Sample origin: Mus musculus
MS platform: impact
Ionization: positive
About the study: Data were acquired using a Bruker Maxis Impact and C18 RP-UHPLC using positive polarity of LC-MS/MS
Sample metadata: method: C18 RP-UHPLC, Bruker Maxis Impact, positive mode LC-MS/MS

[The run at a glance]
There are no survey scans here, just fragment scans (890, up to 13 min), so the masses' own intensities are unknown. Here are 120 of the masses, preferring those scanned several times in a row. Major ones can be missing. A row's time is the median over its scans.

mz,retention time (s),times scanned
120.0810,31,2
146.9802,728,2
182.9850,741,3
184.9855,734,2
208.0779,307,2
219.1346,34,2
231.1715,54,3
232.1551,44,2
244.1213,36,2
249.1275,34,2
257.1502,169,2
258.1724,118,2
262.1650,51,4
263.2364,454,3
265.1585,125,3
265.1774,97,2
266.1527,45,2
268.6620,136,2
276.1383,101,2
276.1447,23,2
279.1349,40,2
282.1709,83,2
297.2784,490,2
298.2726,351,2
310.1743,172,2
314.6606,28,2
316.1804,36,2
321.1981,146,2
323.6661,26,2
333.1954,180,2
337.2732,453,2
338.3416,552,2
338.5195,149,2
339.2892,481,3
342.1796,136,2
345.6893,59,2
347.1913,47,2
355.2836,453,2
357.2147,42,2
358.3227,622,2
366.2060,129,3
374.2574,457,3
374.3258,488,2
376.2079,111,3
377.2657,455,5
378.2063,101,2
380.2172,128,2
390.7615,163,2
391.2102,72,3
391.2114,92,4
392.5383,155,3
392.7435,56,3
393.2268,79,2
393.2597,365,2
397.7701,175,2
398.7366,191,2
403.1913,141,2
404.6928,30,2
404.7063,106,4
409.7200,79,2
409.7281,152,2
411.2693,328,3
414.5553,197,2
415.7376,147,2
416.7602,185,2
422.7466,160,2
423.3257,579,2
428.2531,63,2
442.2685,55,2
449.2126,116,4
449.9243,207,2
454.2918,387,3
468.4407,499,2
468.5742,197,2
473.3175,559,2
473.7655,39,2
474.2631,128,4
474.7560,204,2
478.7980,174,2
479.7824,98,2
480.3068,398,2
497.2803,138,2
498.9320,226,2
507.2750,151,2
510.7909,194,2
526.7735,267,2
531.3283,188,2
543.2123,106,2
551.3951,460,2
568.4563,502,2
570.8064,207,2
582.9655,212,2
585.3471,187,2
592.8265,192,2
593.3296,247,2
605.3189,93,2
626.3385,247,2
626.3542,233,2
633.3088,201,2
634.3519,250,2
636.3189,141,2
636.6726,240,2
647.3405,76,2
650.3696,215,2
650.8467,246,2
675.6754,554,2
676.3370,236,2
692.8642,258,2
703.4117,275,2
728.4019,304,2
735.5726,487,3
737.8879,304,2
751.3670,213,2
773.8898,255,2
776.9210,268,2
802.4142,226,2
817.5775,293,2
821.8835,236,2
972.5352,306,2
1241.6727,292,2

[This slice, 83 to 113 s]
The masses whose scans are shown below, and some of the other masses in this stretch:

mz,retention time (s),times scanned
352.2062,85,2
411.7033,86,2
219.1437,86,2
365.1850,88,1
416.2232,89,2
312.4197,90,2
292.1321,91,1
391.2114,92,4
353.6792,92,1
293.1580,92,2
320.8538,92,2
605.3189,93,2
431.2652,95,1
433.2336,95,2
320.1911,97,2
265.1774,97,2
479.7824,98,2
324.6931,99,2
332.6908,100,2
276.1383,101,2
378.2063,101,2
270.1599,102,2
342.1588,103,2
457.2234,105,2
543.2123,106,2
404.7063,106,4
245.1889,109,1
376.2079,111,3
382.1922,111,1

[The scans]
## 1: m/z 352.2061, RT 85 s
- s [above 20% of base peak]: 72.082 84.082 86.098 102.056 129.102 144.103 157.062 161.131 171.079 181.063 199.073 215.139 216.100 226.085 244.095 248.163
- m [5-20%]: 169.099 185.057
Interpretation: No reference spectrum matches. No formula scored well. Fragments with one fitting formula: 144.103 C7H14NO2+, 84.082 C5H10N+, 72.082 C4H10N+. Often a marker: 84.082 (lysine or pipecolate immonium); isomers are possible.

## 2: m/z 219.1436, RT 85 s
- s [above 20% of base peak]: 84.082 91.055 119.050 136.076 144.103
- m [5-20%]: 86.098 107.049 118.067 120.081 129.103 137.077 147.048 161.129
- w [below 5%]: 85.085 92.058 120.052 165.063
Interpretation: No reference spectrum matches. Tentative formulas, best first: C8H19N4O3+, score 0.41.

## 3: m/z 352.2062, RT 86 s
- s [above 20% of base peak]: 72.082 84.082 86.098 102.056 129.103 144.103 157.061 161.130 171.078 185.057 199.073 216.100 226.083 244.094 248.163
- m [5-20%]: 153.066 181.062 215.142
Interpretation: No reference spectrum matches. No formula scored well. Fragments with one fitting formula: 129.103 C6H13N2O+, 102.056 C4H8NO2+, 86.098 C5H12N+, 84.082 C5H10N+, 72.082 C4H10N+. Often a marker: 86.098 (leucine or isoleucine immonium), 84.082 (lysine or pipecolate immonium); isomers are possible.

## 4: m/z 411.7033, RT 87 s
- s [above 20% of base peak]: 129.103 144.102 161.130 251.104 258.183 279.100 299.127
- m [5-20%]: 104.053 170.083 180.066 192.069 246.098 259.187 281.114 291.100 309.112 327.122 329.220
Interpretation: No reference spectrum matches. No formula scored well.

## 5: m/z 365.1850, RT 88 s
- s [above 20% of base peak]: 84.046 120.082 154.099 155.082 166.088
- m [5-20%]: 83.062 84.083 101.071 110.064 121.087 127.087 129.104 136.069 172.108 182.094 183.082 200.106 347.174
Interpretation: [M+H]+ of C17H24N4O5; probably Gln-Ala-Phe, CC(NC(=O)C(N)CCC(N)=O)C(=O)NC(Cc1ccccc1)C(=O)O or a near isomer. Likely class: Polypeptides.
Peak formulas, by exact mass:
  m/z 347.174 C17H23N4O4+ (H2O lost)
  m/z 200.106 C13H14NO+
  m/z 172.108 C7H14N3O2+
  m/z 155.082 C7H11N2O2+
  m/z 127.087 C6H11N2O+
  m/z 101.071 C4H9N2O+

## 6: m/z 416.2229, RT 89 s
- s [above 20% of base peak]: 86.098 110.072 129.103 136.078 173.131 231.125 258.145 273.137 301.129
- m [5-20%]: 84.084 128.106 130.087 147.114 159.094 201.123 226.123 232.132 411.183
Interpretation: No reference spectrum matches. No formula scored well. Fragments with one fitting formula: 129.103 C6H13N2O+.

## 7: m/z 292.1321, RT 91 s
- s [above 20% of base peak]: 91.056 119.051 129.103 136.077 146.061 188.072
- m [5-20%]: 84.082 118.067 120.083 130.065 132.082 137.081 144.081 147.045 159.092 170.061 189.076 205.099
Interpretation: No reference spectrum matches. Tentative formulas, best first: C11H22N3O4S+, score 0.48. Fragments with one fitting formula: 129.103 C6H13N2O+, 84.082 C5H10N+.

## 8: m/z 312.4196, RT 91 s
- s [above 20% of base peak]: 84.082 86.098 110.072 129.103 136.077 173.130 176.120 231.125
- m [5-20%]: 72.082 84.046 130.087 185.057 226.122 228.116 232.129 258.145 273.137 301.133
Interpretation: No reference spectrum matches. No formula scored well. Fragments with one fitting formula: 86.098 C5H12N+, 84.082 C5H10N+, 84.046 C4H6NO+, 72.082 C4H10N+. Often a marker: 86.098 (leucine or isoleucine immonium), 84.082 (lysine or pipecolate immonium), 84.046 (glutamate or glutamine fragment); isomers are possible.

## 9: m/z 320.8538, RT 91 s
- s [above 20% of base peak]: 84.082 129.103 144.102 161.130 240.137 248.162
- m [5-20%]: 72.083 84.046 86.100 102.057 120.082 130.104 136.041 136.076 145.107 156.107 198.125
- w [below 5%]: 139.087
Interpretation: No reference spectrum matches. No formula scored well. Fragments with one fitting formula: 84.082 C5H10N+, 84.046 C4H6NO+. Often a marker: 84.082 (lysine or pipecolate immonium), 84.046 (glutamate or glutamine fragment); isomers are possible.

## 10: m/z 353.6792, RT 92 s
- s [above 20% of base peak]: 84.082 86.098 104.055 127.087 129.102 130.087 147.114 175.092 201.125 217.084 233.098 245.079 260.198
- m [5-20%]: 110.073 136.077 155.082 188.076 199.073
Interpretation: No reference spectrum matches. No formula scored well. Fragments with one fitting formula: 130.087 C6H12NO2+, 86.098 C5H12N+, 84.082 C5H10N+. Often a marker: 86.098 (leucine or isoleucine immonium), 84.082 (lysine or pipecolate immonium); isomers are possible.

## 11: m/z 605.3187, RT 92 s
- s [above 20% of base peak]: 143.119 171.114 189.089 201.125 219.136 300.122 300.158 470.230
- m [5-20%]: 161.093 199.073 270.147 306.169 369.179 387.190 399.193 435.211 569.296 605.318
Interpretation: Likely formula C25H44N6O11 ([M+H]+, ion C25H45N6O11+).
Peak formulas, by exact mass:
  m/z 605.318 C25H45N6O11+ (precursor)
  m/z 569.296 C25H41N6O9+ (2 H2O lost)
  m/z 470.230 C18H36N3O11+
  m/z 369.179 C16H25N4O6+
  m/z 300.158 C18H22NO3+
  m/z 171.114 C8H15N2O2+
  m/z 161.093 C6H13N2O3+
  m/z 143.119 C7H15N2O+

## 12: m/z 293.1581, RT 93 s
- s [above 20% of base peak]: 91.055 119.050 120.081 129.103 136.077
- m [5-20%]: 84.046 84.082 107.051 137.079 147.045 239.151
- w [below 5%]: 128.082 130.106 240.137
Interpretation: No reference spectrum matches. No formula scored well. Fragments with one fitting formula: 84.082 C5H10N+, 84.046 C4H6NO+. Often a marker: 84.082 (lysine or pipecolate immonium); isomers are possible.

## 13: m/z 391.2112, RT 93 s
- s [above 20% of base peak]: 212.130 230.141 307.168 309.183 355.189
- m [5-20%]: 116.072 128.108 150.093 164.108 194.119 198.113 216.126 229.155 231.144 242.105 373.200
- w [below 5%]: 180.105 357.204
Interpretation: Likely formula C17H30N2O8 ([M+H]+, ion C17H31N2O8+). Likely class: Carboxylic acids and derivatives.
Ranked candidates for C17H30N2O8 [M+H]+:
  CC(C)CC(NCC(=O)C(O)C(O)C(O)CO)C(=O)N1CCCC1C(=O)O (in silico), p=0.17
  CCC(C)C(NCC(=O)C(O)C(O)C(O)CO)C(=O)N1CCCC1C(=O)O (in silico), p=0.03
  none of these, p=0.80
Peak formulas, by exact mass:
  m/z 309.183 C16H25N2O4+
  m/z 229.155 C11H21N2O3+
  m/z 198.113 C10H16NO3+
  m/z 194.119 C11H16NO2+
  m/z 128.108 C7H14NO+

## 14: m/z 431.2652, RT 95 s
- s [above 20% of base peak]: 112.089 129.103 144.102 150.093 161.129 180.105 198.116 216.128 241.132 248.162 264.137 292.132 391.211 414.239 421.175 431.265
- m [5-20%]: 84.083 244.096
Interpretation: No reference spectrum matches. Tentative formulas, best first: C20H39N4O4S+, score 0.19. Precursor loses NH3 to 414.239.

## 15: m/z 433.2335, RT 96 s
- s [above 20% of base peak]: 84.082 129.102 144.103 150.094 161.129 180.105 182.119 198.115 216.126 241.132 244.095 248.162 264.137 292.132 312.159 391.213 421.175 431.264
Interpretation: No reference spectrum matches. No formula scored well. Fragments with one fitting formula: 144.103 C7H14NO2+.

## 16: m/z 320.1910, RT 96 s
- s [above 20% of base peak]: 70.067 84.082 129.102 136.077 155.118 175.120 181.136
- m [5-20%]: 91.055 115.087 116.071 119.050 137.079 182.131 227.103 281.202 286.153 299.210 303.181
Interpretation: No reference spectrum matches. No formula scored well. Fragments with one fitting formula: 116.071 C5H10NO2+, 115.087 C5H11N2O+, 84.082 C5H10N+. Often a marker: 84.082 (lysine or pipecolate immonium); isomers are possible.

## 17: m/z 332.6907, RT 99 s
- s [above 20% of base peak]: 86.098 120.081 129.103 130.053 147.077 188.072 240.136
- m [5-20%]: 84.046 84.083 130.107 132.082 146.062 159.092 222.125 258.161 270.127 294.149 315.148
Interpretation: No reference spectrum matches. No formula scored well. Fragments with one fitting formula: 129.103 C6H13N2O+, 86.098 C5H12N+. Often a marker: 86.098 (leucine or isoleucine immonium); isomers are possible.

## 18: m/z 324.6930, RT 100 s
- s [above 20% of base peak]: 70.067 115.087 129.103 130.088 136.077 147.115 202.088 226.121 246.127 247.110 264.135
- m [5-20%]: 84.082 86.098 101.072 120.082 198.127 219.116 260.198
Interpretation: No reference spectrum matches. No formula scored well. Fragments with one fitting formula: 115.087 C5H11N2O+, 101.072 C4H9N2O+, 86.098 C5H12N+, 84.082 C5H10N+. Often a marker: 86.098 (leucine or isoleucine immonium), 84.082 (lysine or pipecolate immonium); isomers are possible.

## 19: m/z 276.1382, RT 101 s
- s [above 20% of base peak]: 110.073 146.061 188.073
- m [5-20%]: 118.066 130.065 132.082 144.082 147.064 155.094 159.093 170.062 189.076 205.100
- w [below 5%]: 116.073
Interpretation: Probably not a sample metabolite as such: calcium adduct ion, CaC13H22N3O+.

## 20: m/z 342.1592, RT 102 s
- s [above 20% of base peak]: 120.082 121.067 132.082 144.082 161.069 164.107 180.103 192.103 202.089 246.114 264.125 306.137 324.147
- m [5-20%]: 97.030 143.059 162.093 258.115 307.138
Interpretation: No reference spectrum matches. Tentative formulas, best first: C19H21FN3O2+, score 0.22. Precursor loses H2O to 324.147, 2 H2O to 306.137.

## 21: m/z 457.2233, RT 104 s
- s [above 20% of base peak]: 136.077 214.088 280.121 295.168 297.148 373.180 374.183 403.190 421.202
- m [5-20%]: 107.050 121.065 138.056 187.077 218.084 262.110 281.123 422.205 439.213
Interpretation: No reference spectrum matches. No formula scored well. Precursor loses H2O to 439.213, 2 H2O to 421.202, 3 H2O to 403.190, C6H10O5 to 295.168.

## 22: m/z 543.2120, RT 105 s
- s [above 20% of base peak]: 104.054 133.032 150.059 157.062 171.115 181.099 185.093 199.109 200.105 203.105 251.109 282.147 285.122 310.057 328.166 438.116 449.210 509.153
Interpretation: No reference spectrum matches. Tentative formulas, best first: C28H35N2O7S+, score 0.15; C23H35N4O9S+, score 0.10.

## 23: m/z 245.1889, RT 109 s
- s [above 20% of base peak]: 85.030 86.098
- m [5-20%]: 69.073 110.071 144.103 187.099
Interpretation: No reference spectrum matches. No formula scored well. Fragments with one fitting formula: 144.103 C7H14NO2+, 85.030 C4H5O2+.

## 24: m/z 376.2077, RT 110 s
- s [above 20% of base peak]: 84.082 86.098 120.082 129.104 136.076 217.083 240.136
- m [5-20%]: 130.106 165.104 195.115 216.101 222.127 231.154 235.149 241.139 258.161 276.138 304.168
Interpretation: Likely formula C16H29N3O7 ([M+H]+, ion C16H30N3O7+). A better scan would help confirm this.
Ranked candidates for C16H29N3O7 [M+H]+:
  CCC(C)C(NC(=O)C(N)CCC(=O)O)C(=O)NC(C(=O)OC)C(C)O (in silico), p=0.10
  none of these, p=0.90
Peak formulas, by exact mass:
  m/z 258.161 C15H20N3O+
  m/z 216.101 C13H14NO2+
  m/z 195.115 C15H15+
  m/z 136.076 C8H10NO+
  m/z 129.104 C6H13N2O+

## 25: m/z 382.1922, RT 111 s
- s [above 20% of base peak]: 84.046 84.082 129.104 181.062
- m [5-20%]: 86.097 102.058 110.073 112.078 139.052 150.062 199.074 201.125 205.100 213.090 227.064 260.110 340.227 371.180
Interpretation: Ion formula probably C18H28N3O6+. The call may need more than this one scan.
Ranked candidates for C18H27N3O6 [M+H]+:
  Tyr-Ser-Ile, CCC(C)C(NC(=O)C(CO)NC(=O)C(N)Cc1ccc(O)cc1)C(=O)O, p=0.09
  Tyr-Ser-Leu, CC(C)CC(NC(=O)C(CO)NC(=O)C(N)Cc1ccc(O)cc1)C(=O)O, p=0.07
  none of these, p=0.84
Peak formulas, by exact mass:
  m/z 260.110 C11H18NO6+
  m/z 227.064 C9H11N2O5+
  m/z 205.100 C16H13+
  m/z 201.125 C14H17O+
  m/z 199.074 C13H11O2+
  m/z 86.097 C5H12N+
  m/z 84.082 C5H10N+
  m/z 84.046 C4H6NO+

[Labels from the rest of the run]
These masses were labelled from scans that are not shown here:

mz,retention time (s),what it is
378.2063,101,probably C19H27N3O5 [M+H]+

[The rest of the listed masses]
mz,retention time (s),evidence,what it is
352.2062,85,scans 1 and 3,unknown
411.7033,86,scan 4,unknown
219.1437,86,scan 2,unknown
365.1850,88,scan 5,"likely Gln-Ala-Phe or an isomer, C17H24N4O5 [M+H]+"
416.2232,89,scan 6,unknown
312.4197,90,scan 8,unknown
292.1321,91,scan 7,unknown
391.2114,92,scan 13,probably C17H30N2O8 [M+H]+
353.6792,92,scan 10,unknown
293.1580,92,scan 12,unknown
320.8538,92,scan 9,unknown
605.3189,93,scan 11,probably C25H44N6O11 [M+H]+
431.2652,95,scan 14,unknown
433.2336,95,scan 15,unknown
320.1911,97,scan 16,unknown
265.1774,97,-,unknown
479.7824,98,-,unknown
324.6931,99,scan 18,unknown
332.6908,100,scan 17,unknown
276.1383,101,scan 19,probably a calcium adduct ion
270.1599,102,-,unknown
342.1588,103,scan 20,unknown
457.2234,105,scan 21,unknown
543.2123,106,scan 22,unknown
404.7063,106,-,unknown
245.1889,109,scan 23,unknown
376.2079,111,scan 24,probably C16H29N3O7 [M+H]+
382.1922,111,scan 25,tentatively C18H28N3O6+